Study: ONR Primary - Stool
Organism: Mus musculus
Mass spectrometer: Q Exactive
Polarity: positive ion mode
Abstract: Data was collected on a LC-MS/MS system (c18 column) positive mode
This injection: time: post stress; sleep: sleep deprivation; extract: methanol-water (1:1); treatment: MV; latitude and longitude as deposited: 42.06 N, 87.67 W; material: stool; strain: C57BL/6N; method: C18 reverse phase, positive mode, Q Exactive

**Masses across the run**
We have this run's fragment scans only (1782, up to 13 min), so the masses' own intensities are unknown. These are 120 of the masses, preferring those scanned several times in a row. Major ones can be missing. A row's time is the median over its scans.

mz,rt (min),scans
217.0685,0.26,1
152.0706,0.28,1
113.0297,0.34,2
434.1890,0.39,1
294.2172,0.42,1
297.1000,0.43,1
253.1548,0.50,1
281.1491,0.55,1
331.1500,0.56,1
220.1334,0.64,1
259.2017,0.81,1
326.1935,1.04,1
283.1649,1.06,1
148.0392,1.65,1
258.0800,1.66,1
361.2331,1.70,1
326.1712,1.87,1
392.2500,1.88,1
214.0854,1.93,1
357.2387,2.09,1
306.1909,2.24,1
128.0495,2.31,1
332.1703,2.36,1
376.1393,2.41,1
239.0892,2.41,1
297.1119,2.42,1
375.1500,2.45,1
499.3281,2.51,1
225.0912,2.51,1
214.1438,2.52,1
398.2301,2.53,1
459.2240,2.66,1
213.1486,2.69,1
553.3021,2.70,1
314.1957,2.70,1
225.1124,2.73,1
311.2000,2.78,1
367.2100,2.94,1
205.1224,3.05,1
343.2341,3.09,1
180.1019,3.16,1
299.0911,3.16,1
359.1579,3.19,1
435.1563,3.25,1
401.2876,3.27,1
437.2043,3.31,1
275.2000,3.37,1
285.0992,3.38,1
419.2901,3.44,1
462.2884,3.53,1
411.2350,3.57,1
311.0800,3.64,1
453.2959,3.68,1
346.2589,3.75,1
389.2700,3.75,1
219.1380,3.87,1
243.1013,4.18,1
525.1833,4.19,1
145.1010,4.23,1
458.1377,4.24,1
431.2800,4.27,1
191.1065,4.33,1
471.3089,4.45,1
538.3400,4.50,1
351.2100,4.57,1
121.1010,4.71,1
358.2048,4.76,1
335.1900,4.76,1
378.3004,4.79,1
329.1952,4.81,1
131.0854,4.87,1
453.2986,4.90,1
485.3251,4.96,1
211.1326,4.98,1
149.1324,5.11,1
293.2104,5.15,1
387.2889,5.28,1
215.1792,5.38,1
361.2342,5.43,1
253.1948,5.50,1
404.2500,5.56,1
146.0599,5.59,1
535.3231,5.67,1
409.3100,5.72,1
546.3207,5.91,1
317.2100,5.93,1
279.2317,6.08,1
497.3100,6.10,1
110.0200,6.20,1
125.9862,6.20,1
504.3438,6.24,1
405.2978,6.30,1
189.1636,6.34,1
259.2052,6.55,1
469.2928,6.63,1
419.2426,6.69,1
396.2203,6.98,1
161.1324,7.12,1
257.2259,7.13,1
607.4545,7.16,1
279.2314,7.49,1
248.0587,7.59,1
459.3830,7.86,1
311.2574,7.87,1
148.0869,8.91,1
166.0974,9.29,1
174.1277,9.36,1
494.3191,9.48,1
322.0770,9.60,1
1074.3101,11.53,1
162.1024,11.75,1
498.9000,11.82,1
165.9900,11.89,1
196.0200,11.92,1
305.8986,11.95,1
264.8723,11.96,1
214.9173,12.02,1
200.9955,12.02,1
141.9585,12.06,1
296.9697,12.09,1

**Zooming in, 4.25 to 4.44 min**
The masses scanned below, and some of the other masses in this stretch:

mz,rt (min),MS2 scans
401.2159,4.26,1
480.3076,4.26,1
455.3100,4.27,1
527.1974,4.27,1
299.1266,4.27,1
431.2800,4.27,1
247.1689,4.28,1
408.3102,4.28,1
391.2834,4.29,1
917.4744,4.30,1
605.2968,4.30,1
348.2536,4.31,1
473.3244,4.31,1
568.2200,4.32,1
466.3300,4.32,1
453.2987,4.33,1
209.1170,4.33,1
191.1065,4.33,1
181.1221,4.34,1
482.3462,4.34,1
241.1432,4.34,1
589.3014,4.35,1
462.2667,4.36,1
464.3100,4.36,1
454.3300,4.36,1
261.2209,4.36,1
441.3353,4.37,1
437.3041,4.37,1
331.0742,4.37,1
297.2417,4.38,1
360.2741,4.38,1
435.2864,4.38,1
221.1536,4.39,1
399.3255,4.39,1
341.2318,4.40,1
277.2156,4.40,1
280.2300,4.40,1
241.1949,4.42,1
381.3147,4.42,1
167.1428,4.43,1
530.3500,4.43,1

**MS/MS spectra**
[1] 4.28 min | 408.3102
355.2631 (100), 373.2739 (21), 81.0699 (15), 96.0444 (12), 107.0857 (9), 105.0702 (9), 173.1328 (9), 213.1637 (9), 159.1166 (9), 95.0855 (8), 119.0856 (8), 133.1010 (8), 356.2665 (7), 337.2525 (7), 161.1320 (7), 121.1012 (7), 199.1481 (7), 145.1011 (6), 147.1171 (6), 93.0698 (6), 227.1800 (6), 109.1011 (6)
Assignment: Tentatively 7alpha-hydroxy-3-oxo-5beta-cholan-24-oate, CC(CCC(=O)O)C1CCC2C3C(O)CC4CC(=O)CCC4(C)C3CCC12C or a related isomer (C24H38O4, [M+NH4]+). Class: Steroids and steroid derivatives.
Assigned peaks:
- m/z 81.0699 C6H9+
- m/z 93.0698 C7H9+
- m/z 95.0855 C7H11+
- m/z 105.0702 C8H9+
- m/z 107.0857 C8H11+
- m/z 109.1011 C8H13+
- m/z 119.0856 C9H11+
- m/z 121.1012 C9H13+
- m/z 133.1010 C10H13+
- m/z 145.1011 C11H13+
- m/z 147.1171 C11H15+
- m/z 159.1166 C12H15+
- m/z 161.1320 C12H17+
- m/z 173.1328 C13H17+
- m/z 199.1481 C15H19+
- m/z 213.1637 C16H21+
- m/z 337.2525 C24H33O+
- m/z 355.2631 C24H35O2+
- m/z 373.2739 C24H37O3+

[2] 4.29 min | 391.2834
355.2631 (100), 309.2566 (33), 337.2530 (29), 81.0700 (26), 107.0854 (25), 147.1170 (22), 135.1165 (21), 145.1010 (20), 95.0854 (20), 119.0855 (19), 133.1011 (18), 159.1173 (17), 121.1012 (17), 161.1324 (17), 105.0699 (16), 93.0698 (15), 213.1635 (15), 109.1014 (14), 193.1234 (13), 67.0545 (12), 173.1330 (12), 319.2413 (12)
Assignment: Comes out with scan 1, and the two masses fit one molecule, C24H38O4, as [M+NH4]+ there and [M+H]+ here. The ion is then C24H39O4+.
Assigned peaks:
- m/z 67.0545 C5H7+
- m/z 81.0700 C6H9+
- m/z 93.0698 C7H9+
- m/z 95.0854 C7H11+
- m/z 105.0699 C8H9+
- m/z 107.0854 C8H11+
- m/z 109.1014 C8H13+
- m/z 119.0855 C9H11+
- m/z 121.1012 C9H13+
- m/z 133.1011 C10H13+
- m/z 135.1165 C10H15+
- m/z 145.1010 C11H13+
- m/z 147.1170 C11H15+
- m/z 159.1173 C12H15+
- m/z 161.1324 C12H17+
- m/z 173.1330 C13H17+
- m/z 213.1635 C16H21+
- m/z 309.2566 C23H33+
- m/z 319.2413 C24H31+
- m/z 337.2530 C24H33O+
- m/z 355.2631 C24H35O2+

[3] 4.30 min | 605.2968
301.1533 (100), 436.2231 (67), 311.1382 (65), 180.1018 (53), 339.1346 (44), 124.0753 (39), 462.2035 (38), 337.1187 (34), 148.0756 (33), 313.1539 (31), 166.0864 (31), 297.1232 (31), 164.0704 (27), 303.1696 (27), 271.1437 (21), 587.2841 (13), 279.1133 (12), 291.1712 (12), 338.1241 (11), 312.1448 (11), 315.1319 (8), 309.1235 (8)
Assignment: C33H41N4O7+; most likely C33H40N4O7 as [M+H]+. No structure assigned.
Assigned peaks:
- m/z 124.0753 C7H10NO+
- m/z 148.0756 C9H10NO+
- m/z 164.0704 C9H10NO2+
- m/z 166.0864 C9H12NO2+
- m/z 180.1018 C10H14NO2+
- m/z 271.1437 C16H19N2O2+
- m/z 279.1133 C17H15N2O2+
- m/z 291.1712 C16H23N2O3+
- m/z 297.1232 C17H17N2O3+
- m/z 301.1533 C17H21N2O3+
- m/z 303.1696 C17H23N2O3+
- m/z 309.1235 C18H17N2O3+
- m/z 311.1382 C18H19N2O3+
- m/z 312.1448 C15H22NO6+
- m/z 313.1539 C18H21N2O3+
- m/z 337.1187 C19H17N2O4+
- m/z 339.1346 C19H19N2O4+
- m/z 436.2231 C25H30N3O4+
- m/z 462.2035 C26H28N3O5+
- m/z 587.2841 C33H39N4O6+

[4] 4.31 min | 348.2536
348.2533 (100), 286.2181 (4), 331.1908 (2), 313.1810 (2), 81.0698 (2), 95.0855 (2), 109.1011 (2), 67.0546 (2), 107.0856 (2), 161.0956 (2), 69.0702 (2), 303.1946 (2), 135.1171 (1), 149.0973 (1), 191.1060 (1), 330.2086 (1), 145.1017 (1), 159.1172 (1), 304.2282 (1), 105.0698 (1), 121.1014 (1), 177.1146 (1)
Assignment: Best ion formula, uncertain: C21H34NO3+.
Assigned peaks:
- m/z 67.0546 C5H7+
- m/z 69.0702 C5H9+
- m/z 81.0698 C6H9+
- m/z 95.0855 C7H11+
- m/z 105.0698 C8H9+
- m/z 107.0856 C8H11+
- m/z 109.1011 C8H13+
- m/z 121.1014 C9H13+
- m/z 135.1171 C10H15+
- m/z 145.1017 C11H13+
- m/z 159.1172 C12H15+
- m/z 161.0956 C11H13O+
- m/z 191.1060 C12H15O2+
- m/z 303.1946 C19H27O3+
- m/z 304.2282 C19H30NO2+
- m/z 348.2533 precursor

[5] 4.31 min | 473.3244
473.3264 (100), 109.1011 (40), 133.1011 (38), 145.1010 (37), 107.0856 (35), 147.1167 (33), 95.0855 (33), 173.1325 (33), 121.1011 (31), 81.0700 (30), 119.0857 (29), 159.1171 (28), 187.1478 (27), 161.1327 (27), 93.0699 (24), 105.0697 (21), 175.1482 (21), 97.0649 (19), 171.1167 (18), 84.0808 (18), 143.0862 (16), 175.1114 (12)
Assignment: Fragments with one fitting formula: 173.1325 C13H17+, 171.1167 C13H15+, 161.1327 C12H17+, 159.1171 C12H15+, 147.1167 C11H15+, 145.1010 C11H13+, 143.0862 C11H11+, 133.1011 C10H13+, 121.1011 C9H13+, 119.0857 C9H11+, 109.1011 C8H13+, 107.0856 C8H11+, 105.0697 C8H9+, 97.0649 C6H9O+, 95.0855 C7H11+, 93.0699 C7H9+, 84.0808 C5H10N+, 81.0700 C6H9+. Often a marker: 84.0808 (lysine or pipecolate immonium); isomers are possible. No formula scored well. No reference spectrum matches.

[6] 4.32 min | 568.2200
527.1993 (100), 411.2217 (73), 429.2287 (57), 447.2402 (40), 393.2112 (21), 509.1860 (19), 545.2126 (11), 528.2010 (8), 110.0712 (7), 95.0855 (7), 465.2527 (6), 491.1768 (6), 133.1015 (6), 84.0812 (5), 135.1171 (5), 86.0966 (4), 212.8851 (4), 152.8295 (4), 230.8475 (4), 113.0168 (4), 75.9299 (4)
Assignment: Fragments with one fitting formula: 133.1015 C10H13+, 110.0712 C5H8N3+, 95.0855 C7H11+, 84.0812 C5H10N+. No formula scored well. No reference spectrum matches.

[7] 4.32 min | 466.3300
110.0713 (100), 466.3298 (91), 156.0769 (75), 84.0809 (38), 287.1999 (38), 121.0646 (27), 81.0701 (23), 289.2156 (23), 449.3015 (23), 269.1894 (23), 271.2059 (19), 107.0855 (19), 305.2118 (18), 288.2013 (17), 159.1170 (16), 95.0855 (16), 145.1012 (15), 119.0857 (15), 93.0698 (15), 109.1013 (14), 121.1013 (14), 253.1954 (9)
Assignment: Best ion formula, uncertain: C30H44NO3+. This ion alone may not settle the call.
Assigned peaks:
- m/z 81.0701 C6H9+
- m/z 84.0809 C5H10N+
- m/z 93.0698 C7H9+
- m/z 95.0855 C7H11+
- m/z 107.0855 C8H11+
- m/z 109.1013 C8H13+
- m/z 119.0857 C9H11+
- m/z 121.0646 C8H9O+
- m/z 121.1013 C9H13+
- m/z 145.1012 C11H13+
- m/z 159.1170 C12H15+
- m/z 253.1954 C19H25+
- m/z 269.1894 C19H25O+
- m/z 271.2059 C19H27O+
- m/z 287.1999 C19H27O2+
- m/z 289.2156 C19H29O2+
- m/z 305.2118 C19H29O3+
- m/z 466.3298 precursor

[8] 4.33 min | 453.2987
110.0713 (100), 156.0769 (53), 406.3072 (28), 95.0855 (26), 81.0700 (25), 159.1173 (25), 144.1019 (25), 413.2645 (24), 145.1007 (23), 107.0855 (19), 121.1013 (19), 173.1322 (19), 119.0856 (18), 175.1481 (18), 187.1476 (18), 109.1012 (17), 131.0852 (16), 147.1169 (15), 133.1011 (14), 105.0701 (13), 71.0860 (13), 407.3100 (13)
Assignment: Fragments with one fitting formula: 173.1322 C13H17+, 159.1173 C12H15+, 147.1169 C11H15+, 145.1007 C11H13+, 144.1019 C7H14NO2+, 133.1011 C10H13+, 131.0852 C10H11+, 121.1013 C9H13+, 119.0856 C9H11+, 110.0713 C5H8N3+, 109.1012 C8H13+, 107.0855 C8H11+, 105.0701 C8H9+, 95.0855 C7H11+, 81.0700 C6H9+, 71.0860 C5H11+. Often a marker: 110.0713 (histidine immonium); isomers are possible. No formula scored well. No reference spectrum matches.

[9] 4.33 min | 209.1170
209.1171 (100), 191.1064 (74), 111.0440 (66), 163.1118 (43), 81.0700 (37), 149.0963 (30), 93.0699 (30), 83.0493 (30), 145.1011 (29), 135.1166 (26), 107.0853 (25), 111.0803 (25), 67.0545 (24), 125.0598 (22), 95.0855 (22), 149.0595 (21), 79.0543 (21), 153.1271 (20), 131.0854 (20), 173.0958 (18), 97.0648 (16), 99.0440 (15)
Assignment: The ion is C12H17O3+.
Assigned peaks:
- m/z 67.0545 C5H7+
- m/z 79.0543 C6H7+
- m/z 81.0700 C6H9+
- m/z 83.0493 C5H7O+
- m/z 93.0699 C7H9+
- m/z 95.0855 C7H11+
- m/z 97.0648 C6H9O+
- m/z 99.0440 C5H7O2+
- m/z 107.0853 C8H11+
- m/z 111.0440 C6H7O2+
- m/z 111.0803 C7H11O+
- m/z 125.0598 C7H9O2+
- m/z 131.0854 C10H11+
- m/z 135.1166 C10H15+
- m/z 145.1011 C11H13+
- m/z 149.0595 C9H9O2+
- m/z 149.0963 C10H13O+
- m/z 153.1271 C10H17O+
- m/z 163.1118 C11H15O+
- m/z 173.0958 C12H13O+
- m/z 191.1064 C12H15O2+
- m/z 209.1171 precursor

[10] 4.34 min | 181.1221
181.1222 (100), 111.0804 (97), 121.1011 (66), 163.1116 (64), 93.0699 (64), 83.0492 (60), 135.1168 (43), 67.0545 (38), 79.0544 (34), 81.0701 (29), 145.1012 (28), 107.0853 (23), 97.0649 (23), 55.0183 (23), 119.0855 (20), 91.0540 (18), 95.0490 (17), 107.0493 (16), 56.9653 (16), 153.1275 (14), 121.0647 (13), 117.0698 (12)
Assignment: Tentative: Dihydroactinidiolide (C11H16O2, [M+H]+), CC1(C)CCCC2(C)OC(=O)C=C12, or a close isomer.
Assigned peaks:
- m/z 55.0183 C3H3O+
- m/z 67.0545 C5H7+
- m/z 79.0544 C6H7+
- m/z 81.0701 C6H9+
- m/z 91.0540 C7H7+
- m/z 93.0699 C7H9+
- m/z 95.0490 C6H7O+
- m/z 97.0649 C6H9O+
- m/z 107.0493 C7H7O+
- m/z 107.0853 C8H11+
- m/z 111.0804 C7H11O+
- m/z 119.0855 C9H11+
- m/z 121.0647 C8H9O+
- m/z 121.1011 C9H13+
- m/z 135.1168 C10H15+
- m/z 145.1012 C11H13+
- m/z 163.1116 C11H15O+
- m/z 181.1222 precursor

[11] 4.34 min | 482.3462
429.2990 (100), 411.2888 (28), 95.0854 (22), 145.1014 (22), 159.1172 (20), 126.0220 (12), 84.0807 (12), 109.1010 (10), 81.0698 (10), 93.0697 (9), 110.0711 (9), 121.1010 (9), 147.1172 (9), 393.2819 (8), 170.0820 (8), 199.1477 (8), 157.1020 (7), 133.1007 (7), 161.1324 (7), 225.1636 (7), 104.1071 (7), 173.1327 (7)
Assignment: C27H48NO6+; most likely C27H44O6 as [M+NH4]+. No structure assigned. Class: Steroids and steroid derivatives.
Assigned peaks:
- m/z 81.0698 C6H9+
- m/z 93.0697 C7H9+
- m/z 95.0854 C7H11+
- m/z 109.1010 C8H13+
- m/z 121.1010 C9H13+
- m/z 133.1007 C10H13+
- m/z 145.1014 C11H13+
- m/z 147.1172 C11H15+
- m/z 157.1020 C12H13+
- m/z 159.1172 C12H15+
- m/z 161.1324 C12H17+
- m/z 170.0820 C8H12NO3+
- m/z 173.1327 C13H17+
- m/z 199.1477 C15H19+
- m/z 225.1636 C17H21+
- m/z 411.2888 C27H39O3+
- m/z 429.2990 C27H41O4+

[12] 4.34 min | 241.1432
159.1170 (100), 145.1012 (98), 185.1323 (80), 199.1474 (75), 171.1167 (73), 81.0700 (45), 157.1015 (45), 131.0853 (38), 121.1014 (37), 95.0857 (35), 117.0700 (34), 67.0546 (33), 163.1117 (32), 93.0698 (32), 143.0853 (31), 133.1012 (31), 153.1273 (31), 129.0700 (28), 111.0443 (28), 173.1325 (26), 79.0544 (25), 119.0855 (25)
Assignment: Best ion formula, uncertain: C13H21O4+. This scan alone may not settle the call.
Assigned peaks:
- m/z 67.0546 C5H7+
- m/z 79.0544 C6H7+
- m/z 81.0700 C6H9+
- m/z 93.0698 C7H9+
- m/z 95.0857 C7H11+
- m/z 111.0443 C6H7O2+
- m/z 117.0700 C9H9+
- m/z 119.0855 C9H11+
- m/z 121.1014 C9H13+
- m/z 129.0700 C10H9+
- m/z 131.0853 C10H11+
- m/z 133.1012 C10H13+
- m/z 143.0853 C11H11+
- m/z 145.1012 C11H13+
- m/z 153.1273 C10H17O+
- m/z 157.1015 C12H13+
- m/z 159.1170 C12H15+
- m/z 163.1117 C11H15O+
Structure candidates for C13H20O4 [M+H]+, most likely first:
- CC12CCC(O)C(CCC(=O)O)C1CCC2=O 16%
- C=CC1OC1(C)C1C(OC)C(O)CCC12CO2 4%
- C=C1C(OCOC)CC2=CC(O)C(O)CC12C 3%
- not listed 77%

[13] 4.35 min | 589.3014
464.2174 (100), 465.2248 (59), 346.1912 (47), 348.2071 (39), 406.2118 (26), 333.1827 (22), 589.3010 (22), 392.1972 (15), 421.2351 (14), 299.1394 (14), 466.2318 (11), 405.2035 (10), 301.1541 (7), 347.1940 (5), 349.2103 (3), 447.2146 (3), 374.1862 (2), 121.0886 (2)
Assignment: C33H41N4O6+; most likely C33H40N4O6 as [M+H]+. No structure assigned.
Assigned peaks:
- m/z 299.1394 C17H19N2O3+
- m/z 301.1541 C17H21N2O3+
- m/z 333.1827 C21H23N3O+•
- m/z 346.1912 C22H24N3O+
- m/z 348.2071 C22H26N3O+
- m/z 392.1972 C23H26N3O3+
- m/z 405.2035 C21H29N2O6+
- m/z 406.2118 C24H28N3O3+
- m/z 421.2351 C22H33N2O6+
- m/z 464.2174 C26H30N3O5+
- m/z 466.2318 C26H32N3O5+
- m/z 589.3010 precursor
Structure candidates for C33H40N4O6 [M+H]+, most likely first:
- CC=C1C(=CC2=NC(=Cc3[nH]c(CC4NC(=O)C(CC)=C4C)c(C)c3CCC(=O)O)C(CCC(=O)O)=C2C)NC(=O)C1C (in silico) 10%
- not listed 90%

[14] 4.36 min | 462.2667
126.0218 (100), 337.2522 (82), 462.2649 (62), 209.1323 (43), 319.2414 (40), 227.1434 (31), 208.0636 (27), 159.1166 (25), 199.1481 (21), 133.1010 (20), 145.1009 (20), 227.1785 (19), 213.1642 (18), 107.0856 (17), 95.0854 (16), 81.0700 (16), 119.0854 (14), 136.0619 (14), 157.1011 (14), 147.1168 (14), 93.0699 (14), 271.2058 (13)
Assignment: Best ion formula, uncertain: C26H40NO4S+.
Assigned peaks:
- m/z 81.0700 C6H9+
- m/z 93.0699 C7H9+
- m/z 95.0854 C7H11+
- m/z 107.0856 C8H11+
- m/z 119.0854 C9H11+
- m/z 126.0218 C2H8NO3S+
- m/z 133.1010 C10H13+
- m/z 145.1009 C11H13+
- m/z 147.1168 C11H15+
- m/z 157.1011 C12H13+
- m/z 159.1166 C12H15+
- m/z 199.1481 C15H19+
- m/z 208.0636 C7H14NO4S+
- m/z 209.1323 C16H17+
- m/z 213.1642 C16H21+
- m/z 227.1434 C16H19O+
- m/z 227.1785 C17H23+
- m/z 271.2058 C19H27O+
- m/z 319.2414 C24H31+
- m/z 337.2522 C24H33O+
- m/z 462.2649 precursor

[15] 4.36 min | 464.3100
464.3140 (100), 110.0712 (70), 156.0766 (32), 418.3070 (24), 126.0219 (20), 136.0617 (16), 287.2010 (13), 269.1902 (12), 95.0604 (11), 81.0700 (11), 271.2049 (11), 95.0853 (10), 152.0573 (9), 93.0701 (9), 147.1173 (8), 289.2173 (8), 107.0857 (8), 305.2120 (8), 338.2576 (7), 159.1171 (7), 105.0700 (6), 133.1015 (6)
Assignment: Best ion formula, uncertain: C25H42N3O5+. This scan alone may not settle the call.
Assigned peaks:
- m/z 81.0700 C6H9+
- m/z 93.0701 C7H9+
- m/z 95.0604 C5H7N2+
- m/z 95.0853 C7H11+
- m/z 105.0700 C8H9+
- m/z 107.0857 C8H11+
- m/z 110.0712 C5H8N3+
- m/z 133.1015 C10H13+
- m/z 147.1173 C11H15+
- m/z 152.0573 C7H8N2O2+•
- m/z 156.0766 C6H10N3O2+
- m/z 159.1171 C12H15+
- m/z 269.1902 C19H25O+
- m/z 271.2049 C19H27O+
- m/z 287.2010 C19H27O2+
- m/z 289.2173 C19H29O2+
- m/z 305.2120 C19H29O3+
- m/z 338.2576 C22H32N3+
- m/z 418.3070 C24H40N3O3+
- m/z 464.3140 precursor

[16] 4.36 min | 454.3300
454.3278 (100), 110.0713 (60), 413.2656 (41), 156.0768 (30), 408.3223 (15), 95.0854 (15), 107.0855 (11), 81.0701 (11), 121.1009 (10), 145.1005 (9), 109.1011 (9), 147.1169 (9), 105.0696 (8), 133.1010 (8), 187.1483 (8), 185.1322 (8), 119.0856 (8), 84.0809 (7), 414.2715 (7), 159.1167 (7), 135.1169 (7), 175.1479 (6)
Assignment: Fragments with one fitting formula: 159.1167 C12H15+, 156.0768 C6H10N3O2+, 147.1169 C11H15+, 145.1005 C11H13+, 135.1169 C10H15+, 133.1010 C10H13+, 121.1009 C9H13+, 119.0856 C9H11+, 110.0713 C5H8N3+, 109.1011 C8H13+, 107.0855 C8H11+, 105.0696 C8H9+, 95.0854 C7H11+, 84.0809 C5H10N+, 81.0701 C6H9+. Often a marker: 110.0713 (histidine immonium); isomers are possible. No formula scored well. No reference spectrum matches.

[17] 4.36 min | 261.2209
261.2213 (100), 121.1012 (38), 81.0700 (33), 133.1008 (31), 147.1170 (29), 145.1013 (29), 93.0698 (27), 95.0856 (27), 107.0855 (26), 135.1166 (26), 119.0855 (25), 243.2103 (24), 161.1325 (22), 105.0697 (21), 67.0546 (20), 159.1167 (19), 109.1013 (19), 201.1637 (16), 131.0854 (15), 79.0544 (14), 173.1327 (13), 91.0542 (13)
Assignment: The ion is C18H29O+.
Assigned peaks:
- m/z 67.0546 C5H7+
- m/z 79.0544 C6H7+
- m/z 81.0700 C6H9+
- m/z 91.0542 C7H7+
- m/z 93.0698 C7H9+
- m/z 95.0856 C7H11+
- m/z 105.0697 C8H9+
- m/z 107.0855 C8H11+
- m/z 109.1013 C8H13+
- m/z 119.0855 C9H11+
- m/z 121.1012 C9H13+
- m/z 131.0854 C10H11+
- m/z 133.1008 C10H13+
- m/z 135.1166 C10H15+
- m/z 145.1013 C11H13+
- m/z 147.1170 C11H15+
- m/z 159.1167 C12H15+
- m/z 161.1325 C12H17+
- m/z 173.1327 C13H17+
- m/z 201.1637 C15H21+
- m/z 243.2103 C18H27+
- m/z 261.2213 precursor

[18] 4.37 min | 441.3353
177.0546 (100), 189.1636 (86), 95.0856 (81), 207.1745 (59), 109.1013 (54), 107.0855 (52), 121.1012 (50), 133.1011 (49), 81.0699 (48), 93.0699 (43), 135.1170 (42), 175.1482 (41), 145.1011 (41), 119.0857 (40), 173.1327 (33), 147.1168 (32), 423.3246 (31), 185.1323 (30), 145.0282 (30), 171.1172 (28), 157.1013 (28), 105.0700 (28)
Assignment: Mass differences fit H2O to 423.3246. Fragments with one fitting formula: 173.1327 C13H17+, 171.1172 C13H15+, 157.1013 C12H13+, 147.1168 C11H15+, 145.1011 C11H13+, 135.1170 C10H15+, 133.1011 C10H13+, 121.1012 C9H13+, 119.0857 C9H11+, 109.1013 C8H13+, 107.0855 C8H11+, 105.0700 C8H9+, 95.0856 C7H11+, 93.0699 C7H9+, 81.0699 C6H9+. No formula scored well. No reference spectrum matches.

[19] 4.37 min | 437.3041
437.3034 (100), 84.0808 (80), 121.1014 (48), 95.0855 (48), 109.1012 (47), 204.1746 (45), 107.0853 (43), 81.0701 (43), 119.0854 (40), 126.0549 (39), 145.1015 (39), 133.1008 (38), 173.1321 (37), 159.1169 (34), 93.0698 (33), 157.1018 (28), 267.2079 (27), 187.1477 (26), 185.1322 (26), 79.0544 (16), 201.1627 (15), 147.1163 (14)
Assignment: Fragments with one fitting formula: 173.1321 C13H17+, 159.1169 C12H15+, 157.1018 C12H13+, 147.1163 C11H15+, 145.1015 C11H13+, 133.1008 C10H13+, 126.0549 C6H8NO2+, 121.1014 C9H13+, 119.0854 C9H11+, 109.1012 C8H13+, 107.0853 C8H11+, 95.0855 C7H11+, 93.0698 C7H9+, 84.0808 C5H10N+, 81.0701 C6H9+, 79.0544 C6H7+. Often a marker: 84.0808 (lysine or pipecolate immonium); isomers are possible. Candidate ion formulas, none certain: C21H45N2O5S+, score 0.10. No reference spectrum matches.

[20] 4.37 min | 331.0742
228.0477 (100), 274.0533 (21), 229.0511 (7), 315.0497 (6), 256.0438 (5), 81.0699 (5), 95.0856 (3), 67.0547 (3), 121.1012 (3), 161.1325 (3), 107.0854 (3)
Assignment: Candidate ion formulas, none certain: C16H15N2O4S+, score 0.81. The first would be C16H14N2O4S as [M+H]+. Under C16H15N2O4S+: fragment formulas: 274.0533 C14H12NO3S+, 256.0438 C14H10NO2S+, 228.0477 C13H10NOS+, 81.0699 C6H9+. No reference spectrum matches.

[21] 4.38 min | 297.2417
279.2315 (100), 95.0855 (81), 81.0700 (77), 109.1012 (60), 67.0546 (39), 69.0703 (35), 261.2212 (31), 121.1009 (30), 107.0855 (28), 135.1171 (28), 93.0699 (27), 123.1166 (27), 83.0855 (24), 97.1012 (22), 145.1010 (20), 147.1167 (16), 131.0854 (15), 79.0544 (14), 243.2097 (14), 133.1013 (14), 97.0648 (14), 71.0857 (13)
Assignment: A weak lead: FA 18:1;O2, C18H34O4, [M+H-H2O]+.
Assigned peaks:
- m/z 67.0546 C5H7+
- m/z 69.0703 C5H9+
- m/z 71.0857 C5H11+
- m/z 79.0544 C6H7+
- m/z 81.0700 C6H9+
- m/z 83.0855 C6H11+
- m/z 93.0699 C7H9+
- m/z 95.0855 C7H11+
- m/z 97.0648 C6H9O+
- m/z 97.1012 C7H13+
- m/z 107.0855 C8H11+
- m/z 109.1012 C8H13+
- m/z 121.1009 C9H13+
- m/z 123.1166 C9H15+
- m/z 131.0854 C10H11+
- m/z 133.1013 C10H13+
- m/z 135.1171 C10H15+
- m/z 145.1010 C11H13+
- m/z 147.1167 C11H15+
- m/z 243.2097 C18H27+
- m/z 261.2212 C18H29O+
- m/z 279.2315 C18H31O2+

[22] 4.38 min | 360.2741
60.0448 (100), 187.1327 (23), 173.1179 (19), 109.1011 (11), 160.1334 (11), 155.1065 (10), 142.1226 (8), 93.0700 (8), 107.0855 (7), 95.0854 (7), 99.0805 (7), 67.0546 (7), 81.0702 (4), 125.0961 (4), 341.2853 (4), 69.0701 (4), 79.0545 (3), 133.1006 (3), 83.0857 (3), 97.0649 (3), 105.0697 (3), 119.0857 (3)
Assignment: C19H38NO5+; most likely C19H37NO5 as [M+H]+. No structure assigned.
Assigned peaks:
- m/z 60.0448 C2H6NO+
- m/z 67.0546 C5H7+
- m/z 81.0702 C6H9+
- m/z 93.0700 C7H9+
- m/z 95.0854 C7H11+
- m/z 99.0805 C6H11O+
- m/z 107.0855 C8H11+
- m/z 109.1011 C8H13+
- m/z 125.0961 C8H13O+
- m/z 142.1226 C8H16NO+
- m/z 155.1065 C9H15O2+
- m/z 160.1334 C8H18NO2+
- m/z 173.1179 C9H17O3+
- m/z 187.1327 C10H19O3+

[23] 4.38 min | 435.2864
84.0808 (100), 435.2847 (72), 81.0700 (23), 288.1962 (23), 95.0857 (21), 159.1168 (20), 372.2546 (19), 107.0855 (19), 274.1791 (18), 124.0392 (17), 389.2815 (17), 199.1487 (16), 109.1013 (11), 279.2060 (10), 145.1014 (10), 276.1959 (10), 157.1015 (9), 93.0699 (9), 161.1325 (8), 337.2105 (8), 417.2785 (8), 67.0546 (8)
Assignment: Mass differences fit CH2O2 to 389.2815. Candidate ion formulas, none certain: C24H39N2O5+, score 0.67. The first would be C24H38N2O5 as [M+H]+. Under C24H39N2O5+: peaks explained: 389.2815 C23H37N2O3+, 372.2546 C23H34NO3+, 337.2105 C18H29N2O4+, 288.1962 C18H26NO2+, 279.2060 C16H27N2O2+, 276.1959 C17H26NO2+, 274.1791 C17H24NO2+, 199.1487 C15H19+, 161.1325 C12H17+, 159.1168 C12H15+, 157.1015 C12H13+, 145.1014 C11H13+, 124.0392 C6H6NO2+, 109.1013 C8H13+, 107.0855 C8H11+, 95.0857 C7H11+, 93.0699 C7H9+, 84.0808 C5H10N+, 81.0700 C6H9+, 67.0546 C5H7+. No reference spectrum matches.

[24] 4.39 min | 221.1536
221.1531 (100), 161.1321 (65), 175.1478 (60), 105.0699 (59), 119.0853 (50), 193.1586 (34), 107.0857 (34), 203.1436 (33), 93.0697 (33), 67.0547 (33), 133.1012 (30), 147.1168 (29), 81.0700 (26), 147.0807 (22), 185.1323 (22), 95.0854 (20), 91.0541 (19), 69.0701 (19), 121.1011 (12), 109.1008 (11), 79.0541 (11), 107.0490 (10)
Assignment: The ion is C14H21O2+.
Assigned peaks:
- m/z 67.0547 C5H7+
- m/z 69.0701 C5H9+
- m/z 79.0541 C6H7+
- m/z 81.0700 C6H9+
- m/z 91.0541 C7H7+
- m/z 93.0697 C7H9+
- m/z 95.0854 C7H11+
- m/z 105.0699 C8H9+
- m/z 107.0490 C7H7O+
- m/z 107.0857 C8H11+
- m/z 109.1008 C8H13+
- m/z 119.0853 C9H11+
- m/z 121.1011 C9H13+
- m/z 133.1012 C10H13+
- m/z 147.0807 C10H11O+
- m/z 147.1168 C11H15+
- m/z 161.1321 C12H17+
- m/z 175.1478 C13H19+
- m/z 185.1323 C14H17+
- m/z 193.1586 C13H21O+
- m/z 203.1436 C14H19O+
- m/z 221.1531 precursor

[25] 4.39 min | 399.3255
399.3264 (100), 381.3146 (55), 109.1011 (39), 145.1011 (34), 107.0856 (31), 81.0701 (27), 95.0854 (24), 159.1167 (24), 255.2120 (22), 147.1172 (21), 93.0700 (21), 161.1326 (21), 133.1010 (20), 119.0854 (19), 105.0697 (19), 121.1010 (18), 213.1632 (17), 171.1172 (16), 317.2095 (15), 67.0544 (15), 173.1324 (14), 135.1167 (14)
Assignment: The ion is C27H43O2+.
Assigned peaks:
- m/z 67.0544 C5H7+
- m/z 81.0701 C6H9+
- m/z 93.0700 C7H9+
- m/z 95.0854 C7H11+
- m/z 105.0697 C8H9+
- m/z 107.0856 C8H11+
- m/z 109.1011 C8H13+
- m/z 119.0854 C9H11+
- m/z 121.1010 C9H13+
- m/z 133.1010 C10H13+
- m/z 135.1167 C10H15+
- m/z 145.1011 C11H13+
- m/z 147.1172 C11H15+
- m/z 159.1167 C12H15+
- m/z 161.1326 C12H17+
- m/z 171.1172 C13H15+
- m/z 173.1324 C13H17+
- m/z 213.1632 C16H21+
- m/z 255.2120 C19H27+
- m/z 381.3146 C27H41O+
- m/z 399.3264 precursor

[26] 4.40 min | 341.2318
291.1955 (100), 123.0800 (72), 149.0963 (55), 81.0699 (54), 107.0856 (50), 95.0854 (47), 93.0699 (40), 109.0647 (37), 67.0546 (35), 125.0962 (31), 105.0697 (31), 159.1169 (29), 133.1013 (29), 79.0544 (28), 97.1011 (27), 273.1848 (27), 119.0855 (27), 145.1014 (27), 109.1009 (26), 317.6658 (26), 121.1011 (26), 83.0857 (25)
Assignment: The ion is C19H33O5+. This ion alone may not settle the call.
Assigned peaks:
- m/z 67.0546 C5H7+
- m/z 79.0544 C6H7+
- m/z 81.0699 C6H9+
- m/z 83.0857 C6H11+
- m/z 93.0699 C7H9+
- m/z 95.0854 C7H11+
- m/z 97.1011 C7H13+
- m/z 105.0697 C8H9+
- m/z 107.0856 C8H11+
- m/z 109.0647 C7H9O+
- m/z 109.1009 C8H13+
- m/z 119.0855 C9H11+
- m/z 121.1011 C9H13+
- m/z 123.0800 C8H11O+
- m/z 125.0962 C8H13O+
- m/z 133.1013 C10H13+
- m/z 145.1014 C11H13+
- m/z 149.0963 C10H13O+
- m/z 159.1169 C12H15+
- m/z 273.1848 C18H25O2+
- m/z 291.1955 C18H27O3+

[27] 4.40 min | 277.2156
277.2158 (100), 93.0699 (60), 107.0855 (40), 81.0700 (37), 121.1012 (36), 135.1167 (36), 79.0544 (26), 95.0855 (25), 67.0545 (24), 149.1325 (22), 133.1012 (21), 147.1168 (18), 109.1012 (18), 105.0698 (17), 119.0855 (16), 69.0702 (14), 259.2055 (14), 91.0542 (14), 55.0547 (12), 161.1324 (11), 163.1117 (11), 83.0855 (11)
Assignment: The ion is C18H29O2+.
Assigned peaks:
- m/z 55.0547 C4H7+
- m/z 67.0545 C5H7+
- m/z 69.0702 C5H9+
- m/z 79.0544 C6H7+
- m/z 81.0700 C6H9+
- m/z 83.0855 C6H11+
- m/z 91.0542 C7H7+
- m/z 93.0699 C7H9+
- m/z 95.0855 C7H11+
- m/z 105.0698 C8H9+
- m/z 107.0855 C8H11+
- m/z 109.1012 C8H13+
- m/z 119.0855 C9H11+
- m/z 121.1012 C9H13+
- m/z 133.1012 C10H13+
- m/z 135.1167 C10H15+
- m/z 147.1168 C11H15+
- m/z 149.1325 C11H17+
- m/z 161.1324 C12H17+
- m/z 163.1117 C11H15O+
- m/z 259.2055 C18H27O+
- m/z 277.2158 precursor

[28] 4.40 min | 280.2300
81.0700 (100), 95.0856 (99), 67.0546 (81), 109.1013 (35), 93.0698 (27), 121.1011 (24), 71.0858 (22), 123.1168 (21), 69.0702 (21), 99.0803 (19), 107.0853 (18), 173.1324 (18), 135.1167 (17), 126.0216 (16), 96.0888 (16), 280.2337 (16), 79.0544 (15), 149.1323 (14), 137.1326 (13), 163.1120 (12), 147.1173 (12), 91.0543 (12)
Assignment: Fragments with one fitting formula: 79.0544 C6H7+, 71.0858 C5H11+, 69.0702 C5H9+, 67.0546 C5H7+. No formula scored well. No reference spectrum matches.

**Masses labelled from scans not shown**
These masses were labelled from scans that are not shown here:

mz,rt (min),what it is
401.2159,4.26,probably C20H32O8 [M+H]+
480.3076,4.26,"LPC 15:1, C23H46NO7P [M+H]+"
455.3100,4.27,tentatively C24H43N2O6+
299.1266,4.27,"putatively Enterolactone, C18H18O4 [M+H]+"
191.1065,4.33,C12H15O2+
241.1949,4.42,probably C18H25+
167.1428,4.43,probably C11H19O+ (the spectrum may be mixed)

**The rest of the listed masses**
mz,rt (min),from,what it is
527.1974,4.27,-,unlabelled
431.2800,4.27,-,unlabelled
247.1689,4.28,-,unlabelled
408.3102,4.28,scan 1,"tentatively 7alpha-hydroxy-3-oxo-5beta-cholan-24-oate or an isomer, C24H38O4 [M+NH4]+"
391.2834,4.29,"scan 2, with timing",probably [M+H]+ of the molecule that gives 408.3102 (tentatively 7alpha-hydroxy-3-oxo-5beta-cholan-24-oate or an isomer)
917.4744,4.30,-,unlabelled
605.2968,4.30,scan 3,probably C33H40N4O7 [M+H]+
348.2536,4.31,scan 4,tentatively C21H34NO3+
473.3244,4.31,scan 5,unlabelled
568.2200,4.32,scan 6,unlabelled
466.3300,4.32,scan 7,tentatively C30H44NO3+
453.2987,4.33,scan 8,unlabelled
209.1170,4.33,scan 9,C12H17O3+
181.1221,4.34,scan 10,"tentatively Dihydroactinidiolide or an isomer, C11H16O2 [M+H]+"
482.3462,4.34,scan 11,probably C27H44O6 [M+NH4]+
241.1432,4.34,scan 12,tentatively C13H21O4+
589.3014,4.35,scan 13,probably C33H40N4O6 [M+H]+
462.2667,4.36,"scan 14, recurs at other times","tentatively C26H40NO4S+ (perhaps background, or a peak's tail)"
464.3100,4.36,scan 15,tentatively C25H42N3O5+
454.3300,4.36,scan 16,unlabelled
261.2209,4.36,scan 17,C18H29O+
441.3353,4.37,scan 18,unlabelled
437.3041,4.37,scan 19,unlabelled
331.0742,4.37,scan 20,unlabelled
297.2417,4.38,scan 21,"tentatively FA 18:1;O2, C18H34O4 [M+H-H2O]+"
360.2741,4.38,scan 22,probably C19H37NO5 [M+H]+
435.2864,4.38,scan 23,unlabelled
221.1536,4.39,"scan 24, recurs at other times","C14H21O2+ (perhaps background, or a peak's tail)"
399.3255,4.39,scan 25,C27H43O2+
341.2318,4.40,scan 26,probably C19H33O5+
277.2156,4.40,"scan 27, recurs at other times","C18H29O2+ (perhaps background, or a peak's tail)"
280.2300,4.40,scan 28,unlabelled
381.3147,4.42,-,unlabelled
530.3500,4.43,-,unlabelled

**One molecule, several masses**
- At 4.28 min, 2 masses probably come from one molecule, tentatively 7alpha-hydroxy-3-oxo-5beta-cholan-24-oate or an isomer (C24H38O4): 408.3102 [M+NH4]+ and 391.2834 [M+H]+.